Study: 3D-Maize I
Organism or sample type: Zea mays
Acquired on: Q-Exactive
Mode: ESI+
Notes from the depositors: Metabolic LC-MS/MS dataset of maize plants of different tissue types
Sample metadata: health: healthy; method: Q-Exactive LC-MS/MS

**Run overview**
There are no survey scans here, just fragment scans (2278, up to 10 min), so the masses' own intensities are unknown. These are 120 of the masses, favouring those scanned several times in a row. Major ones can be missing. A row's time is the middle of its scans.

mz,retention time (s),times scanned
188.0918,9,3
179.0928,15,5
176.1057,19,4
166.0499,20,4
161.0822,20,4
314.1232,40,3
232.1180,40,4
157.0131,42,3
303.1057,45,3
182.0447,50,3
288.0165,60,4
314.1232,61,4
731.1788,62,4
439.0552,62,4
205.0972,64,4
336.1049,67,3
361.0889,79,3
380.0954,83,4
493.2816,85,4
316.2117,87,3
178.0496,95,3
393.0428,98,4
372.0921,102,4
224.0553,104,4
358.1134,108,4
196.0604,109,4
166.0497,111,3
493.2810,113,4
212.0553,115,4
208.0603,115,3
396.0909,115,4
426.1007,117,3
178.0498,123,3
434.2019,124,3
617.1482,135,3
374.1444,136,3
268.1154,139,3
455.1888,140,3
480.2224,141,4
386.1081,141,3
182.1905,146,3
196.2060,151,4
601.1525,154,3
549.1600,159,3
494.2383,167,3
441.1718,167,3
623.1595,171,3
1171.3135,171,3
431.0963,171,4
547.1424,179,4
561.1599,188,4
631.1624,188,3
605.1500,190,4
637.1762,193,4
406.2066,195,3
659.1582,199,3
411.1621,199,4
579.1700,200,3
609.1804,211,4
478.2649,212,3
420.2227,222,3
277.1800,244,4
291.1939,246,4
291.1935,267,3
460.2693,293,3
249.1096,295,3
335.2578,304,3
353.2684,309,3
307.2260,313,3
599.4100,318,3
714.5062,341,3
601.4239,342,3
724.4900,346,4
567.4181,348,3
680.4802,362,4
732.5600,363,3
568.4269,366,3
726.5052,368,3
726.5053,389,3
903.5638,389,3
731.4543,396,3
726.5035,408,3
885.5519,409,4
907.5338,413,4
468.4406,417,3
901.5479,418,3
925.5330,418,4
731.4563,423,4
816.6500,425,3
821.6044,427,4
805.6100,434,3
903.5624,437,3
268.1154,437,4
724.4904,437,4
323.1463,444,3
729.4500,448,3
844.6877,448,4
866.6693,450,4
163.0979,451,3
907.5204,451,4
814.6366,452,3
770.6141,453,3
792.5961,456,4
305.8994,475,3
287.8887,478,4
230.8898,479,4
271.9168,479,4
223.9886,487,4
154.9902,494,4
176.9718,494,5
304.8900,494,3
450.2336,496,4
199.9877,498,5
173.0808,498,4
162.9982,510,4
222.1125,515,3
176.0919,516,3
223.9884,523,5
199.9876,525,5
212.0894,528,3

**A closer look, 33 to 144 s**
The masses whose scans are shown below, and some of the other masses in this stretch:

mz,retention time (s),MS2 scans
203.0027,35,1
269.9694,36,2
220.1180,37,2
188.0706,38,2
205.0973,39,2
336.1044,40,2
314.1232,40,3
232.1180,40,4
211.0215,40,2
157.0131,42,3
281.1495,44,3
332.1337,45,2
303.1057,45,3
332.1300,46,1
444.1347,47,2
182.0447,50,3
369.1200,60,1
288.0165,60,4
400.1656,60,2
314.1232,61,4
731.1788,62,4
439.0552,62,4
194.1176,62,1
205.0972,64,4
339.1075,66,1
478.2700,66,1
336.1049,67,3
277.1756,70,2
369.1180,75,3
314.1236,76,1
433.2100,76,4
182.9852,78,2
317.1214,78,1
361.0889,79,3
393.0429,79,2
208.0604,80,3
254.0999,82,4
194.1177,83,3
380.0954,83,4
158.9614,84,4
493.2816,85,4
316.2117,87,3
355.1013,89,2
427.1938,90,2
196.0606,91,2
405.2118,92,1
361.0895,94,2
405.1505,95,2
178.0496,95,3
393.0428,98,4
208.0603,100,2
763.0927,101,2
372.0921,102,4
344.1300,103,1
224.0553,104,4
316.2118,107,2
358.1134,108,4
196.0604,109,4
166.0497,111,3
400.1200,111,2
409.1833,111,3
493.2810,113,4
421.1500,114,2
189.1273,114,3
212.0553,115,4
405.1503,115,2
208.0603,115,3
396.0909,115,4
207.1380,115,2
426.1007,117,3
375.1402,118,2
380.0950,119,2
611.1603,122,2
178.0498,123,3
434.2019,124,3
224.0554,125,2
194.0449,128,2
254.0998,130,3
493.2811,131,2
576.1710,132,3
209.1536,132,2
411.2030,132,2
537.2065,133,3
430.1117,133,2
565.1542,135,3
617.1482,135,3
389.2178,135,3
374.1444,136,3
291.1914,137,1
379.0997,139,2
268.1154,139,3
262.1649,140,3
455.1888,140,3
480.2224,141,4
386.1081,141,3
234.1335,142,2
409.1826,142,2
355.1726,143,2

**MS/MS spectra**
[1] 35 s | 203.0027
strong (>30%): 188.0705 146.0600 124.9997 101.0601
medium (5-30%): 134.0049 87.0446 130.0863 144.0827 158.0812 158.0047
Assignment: Formula: undetermined. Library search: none.

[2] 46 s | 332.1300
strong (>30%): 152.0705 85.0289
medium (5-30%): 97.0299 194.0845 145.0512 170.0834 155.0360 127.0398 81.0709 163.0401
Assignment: Low-mass fragments fit 127.0398 C6H7O3+, 85.0289 C4H5O2+. Formula: undetermined. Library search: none.

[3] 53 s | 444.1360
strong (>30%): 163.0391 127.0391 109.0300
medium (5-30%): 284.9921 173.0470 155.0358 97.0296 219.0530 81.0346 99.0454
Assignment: Ion C15H26NO14+, likely [M+NH4]+ of C15H22O14; structure open. This scan alone may not settle the call. (p = 0.74).
Fragment ions: 127.0391 C6H7O3+; 163.0391 C9H7O3+; 173.0470 C10H7NO2+•

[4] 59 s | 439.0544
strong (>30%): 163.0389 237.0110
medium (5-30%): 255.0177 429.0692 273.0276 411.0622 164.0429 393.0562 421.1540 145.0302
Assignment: Probably not a sample metabolite as such: calcium adduct ion, CaC17H19O11+. (p = 0.75)

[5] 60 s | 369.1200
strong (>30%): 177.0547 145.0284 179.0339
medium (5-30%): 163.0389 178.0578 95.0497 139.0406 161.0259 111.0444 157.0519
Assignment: Ion C17H21O9+, likely [M+H]+ of C17H20O9; structure open. (p = 0.96).
Fragment ions: 95.0497 C6H7O+; 111.0444 C6H7O2+; 145.0284 C9H5O2+; 163.0389 C9H7O3+; 177.0547 C10H9O3+; 179.0339 C9H7O4+
Candidates for C17H20O9 [M+H]+, with the chance of each: 4-Feruloylquinic acid, COc1cc(C=CC(=O)OC2C(O)CC(O)(C(=O)O)CC2O)ccc1O: 0.09; 3-O-Feruloylquinic acid, COc1cc(C=CC(=O)OC2CC(O)(C(=O)O)CC(O)C2O)ccc1O: 0.08; COc1ccc(C=CC(=O)OC2C(O)CC(O)(C(=O)O)CC2O)cc1O: 0.03; something else: 0.80

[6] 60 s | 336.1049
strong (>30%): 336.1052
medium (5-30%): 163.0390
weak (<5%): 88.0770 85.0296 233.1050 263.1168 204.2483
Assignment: Ion C14H19NNaO7+, likely [M+Na]+ of C14H19NO7; structure open. This ion alone may not settle the call. (p = 0.84).
Fragment ions: 163.0390 C9H7O3+; 336.1052 C14H19NNaO7+ (precursor)

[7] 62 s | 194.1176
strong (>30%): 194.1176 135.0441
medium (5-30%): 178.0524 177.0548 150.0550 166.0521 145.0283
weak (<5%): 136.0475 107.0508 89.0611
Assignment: Best ion formula, uncertain: C11H16NO2+. (p = 0.52).
Fragment ions: 135.0441 C8H7O2+ (C3H9N lost); 150.0550 C8H8NO2+ (C3H8 lost); 194.1176 C11H16NO2+ (precursor)

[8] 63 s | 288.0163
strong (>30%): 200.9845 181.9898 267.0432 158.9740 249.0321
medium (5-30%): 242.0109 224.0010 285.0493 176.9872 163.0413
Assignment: Neutral losses: CH2O2 to 242.0109, CH2O2 + H2O to 224.0010, C5H7NO3 to 158.9740. Formula: undetermined. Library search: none.

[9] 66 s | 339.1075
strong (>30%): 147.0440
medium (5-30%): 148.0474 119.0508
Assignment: Tentatively 4-P-Coumaroylquinic acid, O=C(C=Cc1ccc(O)cc1)OC1C(O)CC(O)(C(=O)O)CC1O or a related isomer (C16H18O8, [M+H]+). This ion alone may not settle the call. (p = 0.59).
Fragment ions: 147.0440 C9H7O2+

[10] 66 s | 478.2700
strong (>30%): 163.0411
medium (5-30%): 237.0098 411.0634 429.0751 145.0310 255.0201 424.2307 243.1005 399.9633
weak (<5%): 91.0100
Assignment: Best ion formula, uncertain: C28H36N3O4+. (p = 0.53)

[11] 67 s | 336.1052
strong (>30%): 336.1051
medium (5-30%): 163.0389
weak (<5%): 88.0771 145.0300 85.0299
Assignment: Ion C14H19NNaO7+, likely [M+Na]+ of C14H19NO7; structure open. This ion alone may not settle the call. (p = 0.85).
Fragment ions: 163.0389 C9H7O3+; 336.1051 C14H19NNaO7+ (precursor)

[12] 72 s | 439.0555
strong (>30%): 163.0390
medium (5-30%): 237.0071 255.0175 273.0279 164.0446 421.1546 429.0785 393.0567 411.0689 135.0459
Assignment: Probably not a sample metabolite as such: calcium adduct ion, CaC17H19O11+. (p = 0.75)

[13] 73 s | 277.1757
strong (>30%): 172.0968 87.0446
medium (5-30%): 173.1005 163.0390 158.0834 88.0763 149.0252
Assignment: Best ion formula, uncertain: C12H25N2O5+. (p = 0.90).
Fragment ions: 87.0446 C4H7O2+; 88.0763 C4H10NO+; 172.0968 C8H14NO3+

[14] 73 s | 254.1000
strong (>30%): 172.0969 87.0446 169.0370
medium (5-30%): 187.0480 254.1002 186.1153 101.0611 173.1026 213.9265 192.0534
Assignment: Ion C10H17NNaO5+, likely [M+Na]+ of C10H17NO5; structure open. (p = 0.76).
Fragment ions: 87.0446 C4H7O2+; 172.0969 C8H14NO3+ (C2H3NaO2 lost); 254.1002 C10H17NNaO5+ (precursor)
Candidates for C10H17NO5 [M+Na]+, with the chance of each: 2-[acetyl(2-acetyloxyethyl)amino]ethyl acetate, CC(=O)OCCN(CCOC(C)=O)C(C)=O: 0.45; something else: 0.55

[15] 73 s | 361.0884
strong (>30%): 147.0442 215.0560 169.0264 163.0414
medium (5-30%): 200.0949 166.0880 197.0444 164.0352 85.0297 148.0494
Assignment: Formula: undetermined. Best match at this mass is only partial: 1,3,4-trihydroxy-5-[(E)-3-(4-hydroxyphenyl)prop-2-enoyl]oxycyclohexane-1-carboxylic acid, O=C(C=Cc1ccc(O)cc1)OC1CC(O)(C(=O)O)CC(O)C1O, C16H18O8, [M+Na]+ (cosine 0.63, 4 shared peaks).

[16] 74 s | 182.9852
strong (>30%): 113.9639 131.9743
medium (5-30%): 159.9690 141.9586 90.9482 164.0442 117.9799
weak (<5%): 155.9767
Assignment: Likely inorganic or metal-containing ion. (p = 0.80)

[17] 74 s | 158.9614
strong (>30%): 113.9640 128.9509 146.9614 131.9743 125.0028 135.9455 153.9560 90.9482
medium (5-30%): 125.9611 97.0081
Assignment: Likely salt cluster ion. (p = 0.80)

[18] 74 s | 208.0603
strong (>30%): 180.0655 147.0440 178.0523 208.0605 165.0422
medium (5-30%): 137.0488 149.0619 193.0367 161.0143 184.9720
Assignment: The ion is C10H10NO4+. This scan alone may not settle the call.

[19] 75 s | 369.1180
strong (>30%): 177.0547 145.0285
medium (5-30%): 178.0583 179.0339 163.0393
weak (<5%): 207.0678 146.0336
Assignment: Ion C17H21O9+, likely [M+H]+ of C17H20O9; structure open. This scan alone may not settle the call. (p = 0.92).
Fragment ions: 145.0285 C9H5O2+; 163.0393 C9H7O3+; 177.0547 C10H9O3+; 179.0339 C9H7O4+
Candidates for C17H20O9 [M+H]+, with the chance of each: 4-Feruloylquinic acid, COc1cc(C=CC(=O)OC2C(O)CC(O)(C(=O)O)CC2O)ccc1O: 0.09; 3-O-Feruloylquinic acid, COc1cc(C=CC(=O)OC2CC(O)(C(=O)O)CC(O)C2O)ccc1O: 0.07; COc1ccc(C=CC(=O)OC2C(O)CC(O)(C(=O)O)CC2O)cc1O: 0.03; something else: 0.81

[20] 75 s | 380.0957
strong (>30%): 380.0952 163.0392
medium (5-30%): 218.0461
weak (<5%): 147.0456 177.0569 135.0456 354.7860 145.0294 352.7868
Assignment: Tentatively HMBOA + O-Hex, COc1ccc2c(c1)OC(OC1OC(CO)C(O)C(O)C1O)C(=O)N2 or a related isomer (C15H19NO9, [M+Na]+). This scan alone may not settle the call. (p = 0.65).
Fragment ions: 145.0294 C9H5O2+; 163.0392 C9H7O3+; 177.0569 C13H7N+•; 218.0461 C11H8NO4+; 380.0952 C15H19NNaO9+ (precursor)

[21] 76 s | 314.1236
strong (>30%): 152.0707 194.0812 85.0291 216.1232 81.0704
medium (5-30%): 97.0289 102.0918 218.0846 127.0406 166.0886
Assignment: Ion C14H20NO7+, likely [M+H]+ of C14H19NO7; structure open. (p = 0.90).
Fragment ions: 81.0704 C6H9+; 85.0291 C4H5O2+; 97.0289 C5H5O2+; 102.0918 C5H12NO+; 152.0707 C8H10NO2+; 194.0812 C10H12NO3+; 216.1232 C10H18NO4+ (C4H2O3 lost)
Candidates for C14H19NO7 [M+H]+, with the chance of each: O=C1C2CC=CCC2C(=O)N1C1OC(CO)C(O)C(O)C1O (in silico): 0.20; something else: 0.80

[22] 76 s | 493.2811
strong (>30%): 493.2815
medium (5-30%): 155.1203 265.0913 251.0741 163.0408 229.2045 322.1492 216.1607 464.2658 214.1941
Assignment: The ion is C28H37N4O4+. This scan alone may not settle the call.

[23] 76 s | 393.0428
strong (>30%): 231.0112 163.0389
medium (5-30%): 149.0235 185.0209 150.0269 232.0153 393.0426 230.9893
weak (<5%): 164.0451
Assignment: Tentatively 2-O-Caffeoylhydroxycitric acid, O=C(O)CC(O)(C(=O)O)C(OC(=O)C=Cc1ccc(O)c(O)c1)C(=O)O (C15H14O11, [M+Na]+). (p = 0.59).
Fragment ions: 149.0235 C8H5O3+; 163.0389 C9H7O3+; 185.0209 C9H6NaO3+; 231.0112 C6H8NaO8+; 393.0426 C15H14NaO11+ (precursor)
Candidates for C15H14O11 [M+Na]+, with the chance of each: 2-O-Caffeoylhydroxycitric acid, O=C(O)CC(O)(C(=O)O)C(OC(=O)C=Cc1ccc(O)c(O)c1)C(=O)O: 0.59; something else: 0.41

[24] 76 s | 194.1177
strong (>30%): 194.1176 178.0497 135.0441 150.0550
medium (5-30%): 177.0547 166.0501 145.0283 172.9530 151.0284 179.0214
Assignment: Best ion formula, uncertain: C11H16NO2+.

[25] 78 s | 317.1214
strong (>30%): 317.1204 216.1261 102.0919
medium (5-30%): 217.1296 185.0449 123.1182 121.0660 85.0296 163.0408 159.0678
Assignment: Best ion formula, uncertain: C12H22NaO8+. This scan alone may not settle the call.

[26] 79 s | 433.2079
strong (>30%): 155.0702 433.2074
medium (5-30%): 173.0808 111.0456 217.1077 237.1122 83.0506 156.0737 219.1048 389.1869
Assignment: Tentatively Lactone G (AA-DEG), O=C1CCCCC(=O)OCCOCCO1 (C10H16O5, [2M+H]+). This ion alone may not settle the call. (p = 0.59).
Fragment ions: 155.0702 C8H11O3+; 173.0808 C8H13O4+; 217.1077 C10H17O5+; 237.1122 C13H17O4+; 433.2074 C20H33O10+ (precursor)

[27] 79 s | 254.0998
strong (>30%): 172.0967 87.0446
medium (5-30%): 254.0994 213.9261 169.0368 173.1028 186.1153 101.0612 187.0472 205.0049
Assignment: Ion C10H17NNaO5+, likely [M+Na]+ of C10H17NO5; structure open. (p = 0.75).
Fragment ions: 87.0446 C4H7O2+; 172.0967 C8H14NO3+ (C2H3NaO2 lost); 254.0994 C10H17NNaO5+ (precursor)
Candidates for C10H17NO5 [M+Na]+, with the chance of each: 2-[acetyl(2-acetyloxyethyl)amino]ethyl acetate, CC(=O)OCCN(CCOC(C)=O)C(C)=O: 0.45; something else: 0.55

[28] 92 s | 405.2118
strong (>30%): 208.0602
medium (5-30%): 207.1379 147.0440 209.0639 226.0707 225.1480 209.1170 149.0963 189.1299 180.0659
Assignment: Neutral losses: C6H12O6 to 225.1480. Low-mass fragments fit 149.0963 C10H13O+. Formula: undetermined. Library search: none.

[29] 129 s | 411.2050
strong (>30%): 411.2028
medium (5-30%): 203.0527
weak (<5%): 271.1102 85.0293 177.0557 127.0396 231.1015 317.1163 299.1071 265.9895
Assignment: Low-mass fragments fit 127.0396 C6H7O3+, 85.0293 C4H5O2+. Formula: undetermined. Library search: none.

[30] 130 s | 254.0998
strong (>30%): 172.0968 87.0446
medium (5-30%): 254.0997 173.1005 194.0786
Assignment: Tentatively 2-[acetyl(2-acetyloxyethyl)amino]ethyl acetate, CC(=O)OCCN(CCOC(C)=O)C(C)=O (C10H17NO5, [M+Na]+). (p = 0.65). Class: Carboxylic acids and derivatives.
Fragment ions: 87.0446 C4H7O2+; 172.0968 C8H14NO3+ (C2H3NaO2 lost); 194.0786 C8H13NNaO3+ (C2H4O2 lost); 254.0997 C10H17NNaO5+ (precursor)
Candidates for C10H17NO5 [M+Na]+, with the chance of each: 2-[acetyl(2-acetyloxyethyl)amino]ethyl acetate, CC(=O)OCCN(CCOC(C)=O)C(C)=O: 0.65; something else: 0.35

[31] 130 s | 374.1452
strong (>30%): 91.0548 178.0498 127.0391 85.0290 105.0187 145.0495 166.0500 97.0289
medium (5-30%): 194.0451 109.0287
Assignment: Best ion formula, uncertain: C16H24NO9+. (p = 0.84).
Fragment ions: 85.0290 C4H5O2+; 91.0548 C7H7+; 97.0289 C5H5O2+; 105.0187 C3H5O4+; 109.0287 C6H5O2+; 127.0391 C6H7O3+; 145.0495 C6H9O4+; 166.0500 C8H8NO3+; 178.0498 C9H8NO3+; 194.0451 C9H8NO4+

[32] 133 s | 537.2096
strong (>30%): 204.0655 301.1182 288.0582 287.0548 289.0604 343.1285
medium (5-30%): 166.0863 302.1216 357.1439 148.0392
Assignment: Best ion formula, uncertain: C25H33N2O11+. This scan alone may not settle the call. (p = 0.67).
Fragment ions: 148.0392 C8H6NO2+; 166.0863 C9H12NO2+; 204.0655 C11H10NO3+; 287.0548 C15H11O6+; 289.0604 C17H9N2O3+; 301.1182 C16H17N2O4+; 343.1285 C18H19N2O5+; 357.1439 C19H21N2O5+

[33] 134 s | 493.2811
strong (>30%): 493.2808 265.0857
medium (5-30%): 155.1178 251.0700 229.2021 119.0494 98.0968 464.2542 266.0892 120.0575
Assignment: Tentatively O=C1C2c3cc(ccc3OC2c2ccc(O)cc2)C2CC(O)=NCCCN1CCCCNCCCN2 or a related isomer (C28H36N4O4, [M+H]+). (p = 0.52). Class: 2-arylbenzofuran flavonoids.
Fragment ions: 98.0968 C6H12N+; 119.0494 C8H7O+; 120.0575 C8H8O+•; 155.1178 C8H15N2O+; 229.2021 C11H25N4O+; 251.0700 C16H11O3+; 265.0857 C17H13O3+; 464.2542 C27H34N3O4+ (CH3N lost); 493.2808 C28H37N4O4+ (precursor)
Candidates for C28H36N4O4 [M+H]+, with the chance of each: O=C1C2c3cc(ccc3OC2c2ccc(O)cc2)C2CC(O)=NCCCN1CCCCNCCCN2: 0.35; O=C1CC2NCCCNCCCCN(CCCN1)C(=O)C=Cc1ccc(O)c(c1)Oc1ccc2cc1: 0.12; O=C1CC2NCCCNCCCCN(CCCN1)C(=O)C1c3c(cccc32)OC1c1ccc(O)cc1: 0.11; O=C1CC2NCCCCNCCCN(CCCN1)C(=O)C1c3cc2ccc3OC1c1ccc(O)cc1: 0.06; something else: 0.36

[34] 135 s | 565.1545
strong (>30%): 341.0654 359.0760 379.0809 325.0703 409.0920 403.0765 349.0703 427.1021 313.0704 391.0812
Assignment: Ion C26H29O14+, likely [M+H]+ of C26H28O14; structure open. (p = 1.00). Class: Flavonoids.
Fragment ions: 313.0704 C17H13O6+; 325.0703 C18H13O6+; 341.0654 C18H13O7+; 359.0760 C18H15O8+; 427.1021 C22H19O9+
Candidates for C26H28O14 [M+H]+, with the chance of each: Schaftoside, O=c1cc(-c2ccc(O)cc2)oc2c(C3OCC(O)C(O)C3O)c(O)c(C3OC(CO)C(O)C(O)C3O)c(O)c12: 0.08; CC1OC(c2c(O)c(C3OCC(O)C(O)C3O)c3oc(-c4ccc(O)c(O)c4)cc(=O)c3c2O)C(O)C(O)C1O: 0.08; Isoschaftoside, O=c1cc(-c2ccc(O)cc2)oc2c(C3OC(CO)C(O)C(O)C3O)c(O)c(C3OCC(O)C(O)C3O)c(O)c12: 0.07; CC1OC(c2c(O)c(C3OCC(O)C(O)C3O)c(O)c3c(=O)cc(-c4ccc(O)c(O)c4)oc23)C(O)C(O)C1O: 0.06; CC(O)C(O)C(O)C(=O)c1c(O)c(C2OC(CO)C(O)C(O)C2O)c(O)c2c(=O)cc(-c3ccc(O)cc3)oc12: 0.04; something else: 0.67

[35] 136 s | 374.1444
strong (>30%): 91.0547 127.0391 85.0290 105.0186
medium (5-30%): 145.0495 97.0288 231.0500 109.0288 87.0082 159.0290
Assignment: Tentatively O=C(O)CC(=O)OCC1OC(OCc2ccccc2)C(O)C(O)C1O or a related isomer (C16H20O9, [M+NH4]+). (p = 0.55). Class: Organooxygen compounds.
Fragment ions: 85.0290 C4H5O2+; 87.0082 C3H3O3+; 91.0547 C7H7+; 97.0288 C5H5O2+; 105.0186 C3H5O4+; 109.0288 C6H5O2+; 127.0391 C6H7O3+; 145.0495 C6H9O4+; 159.0290 C6H7O5+; 231.0500 C9H11O7+

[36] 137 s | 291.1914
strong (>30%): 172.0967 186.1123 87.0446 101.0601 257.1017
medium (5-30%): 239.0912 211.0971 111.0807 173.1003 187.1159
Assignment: Low-mass fragments fit 111.0807 C7H11O+, 101.0601 C5H9O2+, 87.0446 C4H7O2+. Formula candidates: C13H27N2O5+ 0.38. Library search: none.

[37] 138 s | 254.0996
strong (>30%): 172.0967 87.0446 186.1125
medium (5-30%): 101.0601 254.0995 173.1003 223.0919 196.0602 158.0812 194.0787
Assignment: Tentatively 2-[acetyl(2-acetyloxyethyl)amino]ethyl acetate, CC(=O)OCCN(CCOC(C)=O)C(C)=O (C10H17NO5, [M+Na]+). (p = 0.63). Class: Carboxylic acids and derivatives.
Fragment ions: 87.0446 C4H7O2+; 101.0601 C5H9O2+; 158.0812 C7H12NO3+ (C3H5NaO2 lost); 172.0967 C8H14NO3+ (C2H3NaO2 lost); 186.1125 C9H16NO3+ (CHNaO2 lost); 194.0787 C8H13NNaO3+ (C2H4O2 lost); 254.0995 C10H17NNaO5+ (precursor)
Candidates for C10H17NO5 [M+Na]+, with the chance of each: 2-[acetyl(2-acetyloxyethyl)amino]ethyl acetate, CC(=O)OCCN(CCOC(C)=O)C(C)=O: 0.63; something else: 0.37

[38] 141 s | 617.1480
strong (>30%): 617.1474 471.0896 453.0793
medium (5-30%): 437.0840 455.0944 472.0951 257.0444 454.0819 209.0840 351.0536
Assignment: [M+Na]+ of C27H30O15; probably 2''-O-rhamnosylisoorietin, CC1OC(OC2C(c3c(O)cc4oc(-c5ccc(O)c(O)c5)cc(=O)c4c3O)OC(CO)C(O)C2O)C(O)C(O)C1O or a near isomer. (p = 0.90).
Fragment ions: 257.0444 C14H9O5+; 351.0536 C10H16NaO12+; 437.0840 C21H18NaO9+; 453.0793 C21H18NaO10+; 455.0944 C21H20NaO10+; 471.0896 C21H20NaO11+; 617.1474 C27H30NaO15+ (precursor)

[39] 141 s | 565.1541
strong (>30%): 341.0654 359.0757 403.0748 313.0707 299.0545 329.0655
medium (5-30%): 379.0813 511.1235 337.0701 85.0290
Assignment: Ion C26H29O14+, likely [M+H]+ of C26H28O14; structure open. (p = 0.97). Class: Flavonoids.
Fragment ions: 85.0290 C4H5O2+; 299.0545 C16H11O6+; 313.0707 C17H13O6+; 329.0655 C17H13O7+; 337.0701 C19H13O6+; 341.0654 C18H13O7+; 359.0757 C18H15O8+; 511.1235 C26H23O11+ (3 H2O lost)
Candidates for C26H28O14 [M+H]+, with the chance of each: Schaftoside, O=c1cc(-c2ccc(O)cc2)oc2c(C3OCC(O)C(O)C3O)c(O)c(C3OC(CO)C(O)C(O)C3O)c(O)c12: 0.08; CC1OC(c2c(O)c(C3OCC(O)C(O)C3O)c3oc(-c4ccc(O)c(O)c4)cc(=O)c3c2O)C(O)C(O)C1O: 0.08; Isoschaftoside, O=c1cc(-c2ccc(O)cc2)oc2c(C3OC(CO)C(O)C(O)C3O)c(O)c(C3OCC(O)C(O)C3O)c(O)c12: 0.07; CC1OC(c2c(O)c(C3OCC(O)C(O)C3O)c(O)c3c(=O)cc(-c4ccc(O)c(O)c4)oc23)C(O)C(O)C1O: 0.06; CC(O)C(O)C(O)C(=O)c1c(O)c(C2OC(CO)C(O)C(O)C2O)c(O)c2c(=O)cc(-c3ccc(O)cc3)oc12: 0.04; something else: 0.67

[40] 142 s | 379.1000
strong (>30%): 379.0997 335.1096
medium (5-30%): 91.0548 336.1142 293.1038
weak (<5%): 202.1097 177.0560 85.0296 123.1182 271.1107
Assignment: Elutes with scan 35, and together they fit one molecule, C16H20O9, as [M+NH4]+ there and [M+Na]+ here. Tentatively O=C(O)CC(=O)OCC1OC(OCc2ccccc2)C(O)C(O)C1O or a related isomer (C16H20O9, [M+Na]+). (p = 0.63).
Fragment ions: 91.0548 C7H7+; 293.1038 C15H17O6+ (CH3NaO3 lost); 335.1096 C15H20NaO7+ (CO2 lost); 379.0997 C16H20NaO9+ (precursor)

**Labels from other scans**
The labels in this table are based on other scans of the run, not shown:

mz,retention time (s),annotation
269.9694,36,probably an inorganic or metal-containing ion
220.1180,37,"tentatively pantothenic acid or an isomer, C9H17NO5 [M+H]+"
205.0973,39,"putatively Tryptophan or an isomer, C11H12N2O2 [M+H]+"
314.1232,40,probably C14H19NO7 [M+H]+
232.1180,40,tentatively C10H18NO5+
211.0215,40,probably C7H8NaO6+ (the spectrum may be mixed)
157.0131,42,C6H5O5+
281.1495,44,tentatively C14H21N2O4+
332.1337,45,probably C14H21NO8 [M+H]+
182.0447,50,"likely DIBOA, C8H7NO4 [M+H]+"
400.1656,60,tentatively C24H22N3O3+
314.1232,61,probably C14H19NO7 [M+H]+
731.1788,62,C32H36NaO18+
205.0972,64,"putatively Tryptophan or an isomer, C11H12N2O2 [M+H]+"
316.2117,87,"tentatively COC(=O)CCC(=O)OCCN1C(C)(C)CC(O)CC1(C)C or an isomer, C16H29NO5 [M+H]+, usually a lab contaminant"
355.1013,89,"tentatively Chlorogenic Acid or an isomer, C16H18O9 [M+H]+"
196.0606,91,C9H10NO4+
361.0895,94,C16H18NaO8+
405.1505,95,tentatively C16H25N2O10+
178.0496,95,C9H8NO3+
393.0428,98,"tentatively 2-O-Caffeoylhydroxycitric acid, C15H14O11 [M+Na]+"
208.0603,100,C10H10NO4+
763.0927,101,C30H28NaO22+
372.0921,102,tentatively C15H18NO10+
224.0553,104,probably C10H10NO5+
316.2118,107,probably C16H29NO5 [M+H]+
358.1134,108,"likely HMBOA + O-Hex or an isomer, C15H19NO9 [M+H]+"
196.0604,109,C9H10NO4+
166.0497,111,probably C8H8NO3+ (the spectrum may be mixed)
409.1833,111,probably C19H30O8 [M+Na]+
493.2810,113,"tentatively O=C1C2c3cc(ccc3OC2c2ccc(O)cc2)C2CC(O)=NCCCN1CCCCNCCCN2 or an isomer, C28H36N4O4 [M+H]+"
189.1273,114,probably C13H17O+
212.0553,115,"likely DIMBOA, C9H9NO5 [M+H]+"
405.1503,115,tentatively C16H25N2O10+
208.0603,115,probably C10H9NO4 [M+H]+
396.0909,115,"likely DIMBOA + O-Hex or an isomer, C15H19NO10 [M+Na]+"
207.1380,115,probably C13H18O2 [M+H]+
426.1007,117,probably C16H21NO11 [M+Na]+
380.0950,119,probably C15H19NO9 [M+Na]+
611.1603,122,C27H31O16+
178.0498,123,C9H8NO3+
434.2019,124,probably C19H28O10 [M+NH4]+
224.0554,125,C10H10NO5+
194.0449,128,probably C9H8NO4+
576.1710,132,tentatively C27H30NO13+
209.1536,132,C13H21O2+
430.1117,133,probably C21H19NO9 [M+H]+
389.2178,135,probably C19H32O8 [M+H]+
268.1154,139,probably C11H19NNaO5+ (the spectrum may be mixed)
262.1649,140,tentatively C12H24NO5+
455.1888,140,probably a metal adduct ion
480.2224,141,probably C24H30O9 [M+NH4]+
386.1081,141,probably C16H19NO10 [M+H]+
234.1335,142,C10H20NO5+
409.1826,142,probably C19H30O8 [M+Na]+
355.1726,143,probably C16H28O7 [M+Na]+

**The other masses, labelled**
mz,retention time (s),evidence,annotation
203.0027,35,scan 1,not assigned
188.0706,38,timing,probably [M+H-NH3]+ of the molecule that gives 205.0973 (putatively Tryptophan or an isomer)
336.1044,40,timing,probably [M+Na]+ of the molecule that gives 314.1232 (C14H19NO7)
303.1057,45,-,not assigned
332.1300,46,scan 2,not assigned
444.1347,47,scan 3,probably C15H22O14 [M+NH4]+
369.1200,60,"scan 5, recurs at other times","probably C17H20O9 [M+H]+ (perhaps background, or a peak's tail)"
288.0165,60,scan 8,not assigned
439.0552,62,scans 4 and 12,probably a calcium adduct ion
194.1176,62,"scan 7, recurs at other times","tentatively C11H16NO2+ (perhaps background, or a peak's tail)"
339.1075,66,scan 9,"tentatively 4-P-Coumaroylquinic acid or an isomer, C16H18O8 [M+H]+"
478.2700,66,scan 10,tentatively C28H36N3O4+
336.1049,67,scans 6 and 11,probably C14H19NO7 [M+Na]+
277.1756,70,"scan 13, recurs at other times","tentatively C12H25N2O5+ (perhaps background, or a peak's tail)"
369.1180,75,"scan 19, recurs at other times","probably C17H20O9 [M+H]+ (perhaps background, or a peak's tail)"
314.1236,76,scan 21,probably C14H19NO7 [M+H]+
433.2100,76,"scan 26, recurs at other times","tentatively Lactone G (AA-DEG), C10H16O5 [2M+H]+, usually a lab contaminant (perhaps background, or a peak's tail)"
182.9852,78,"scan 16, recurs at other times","probably an inorganic or metal-containing ion (perhaps background, or a peak's tail)"
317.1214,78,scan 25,tentatively C12H22NaO8+
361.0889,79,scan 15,not assigned
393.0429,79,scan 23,"tentatively 2-O-Caffeoylhydroxycitric acid, C15H14O11 [M+Na]+"
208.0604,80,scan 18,probably C10H10NO4+
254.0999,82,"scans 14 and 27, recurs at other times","probably C10H17NO5 [M+Na]+ (perhaps background, or a peak's tail)"
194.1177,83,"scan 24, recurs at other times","tentatively C11H16NO2+ (perhaps background, or a peak's tail)"
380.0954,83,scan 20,"tentatively HMBOA + O-Hex or an isomer, C15H19NO9 [M+Na]+"
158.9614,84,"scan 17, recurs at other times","probably a salt cluster ion (perhaps background, or a peak's tail)"
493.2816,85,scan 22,probably C28H37N4O4+
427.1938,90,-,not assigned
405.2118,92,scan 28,not assigned
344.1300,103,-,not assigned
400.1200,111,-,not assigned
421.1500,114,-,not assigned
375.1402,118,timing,probably [M+NH4]+ of the molecule that gives 380.0950 (C15H19NO9)
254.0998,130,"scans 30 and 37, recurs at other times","tentatively 2-[acetyl(2-acetyloxyethyl)amino]ethyl acetate, C10H17NO5 [M+Na]+, usually a lab contaminant (perhaps background, or a peak's tail)"
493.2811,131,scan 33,"tentatively O=C1C2c3cc(ccc3OC2c2ccc(O)cc2)C2CC(O)=NCCCN1CCCCNCCCN2 or an isomer, C28H36N4O4 [M+H]+"
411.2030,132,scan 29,not assigned
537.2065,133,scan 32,tentatively C25H33N2O11+
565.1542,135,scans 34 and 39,probably C26H28O14 [M+H]+
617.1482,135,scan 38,"likely 2''-O-rhamnosylisoorietin or an isomer, C27H30O15 [M+Na]+"
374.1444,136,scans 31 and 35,"tentatively O=C(O)CC(=O)OCC1OC(OCc2ccccc2)C(O)C(O)C1O or an isomer, C16H20O9 [M+NH4]+"
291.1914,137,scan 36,not assigned
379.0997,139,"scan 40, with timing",probably [M+Na]+ of the molecule that gives 374.1444 (tentatively O=C(O)CC(=O)OCC1OC(OCc2ccccc2)C(O)C(O)C1O or an isomer)

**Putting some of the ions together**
- At 39 s, 2 masses probably come from one molecule, putatively Tryptophan or an isomer (C11H12N2O2): 205.0973 [M+H]+ and 188.0706 [M+H-NH3]+.
- At 40 s, 2 masses probably come from one molecule, C14H19NO7: 314.1232 [M+H]+ and 336.1044 [M+Na]+.
- At 119 s, 2 masses probably come from one molecule, C15H19NO9: 380.0950 [M+Na]+ and 375.1402 [M+NH4]+.
- At 136 s, 2 masses probably come from one molecule, tentatively O=C(O)CC(=O)OCC1OC(OCc2ccccc2)C(O)C(O)C1O or an isomer (C16H20O9): 374.1444 [M+NH4]+ and 379.0997 [M+Na]+.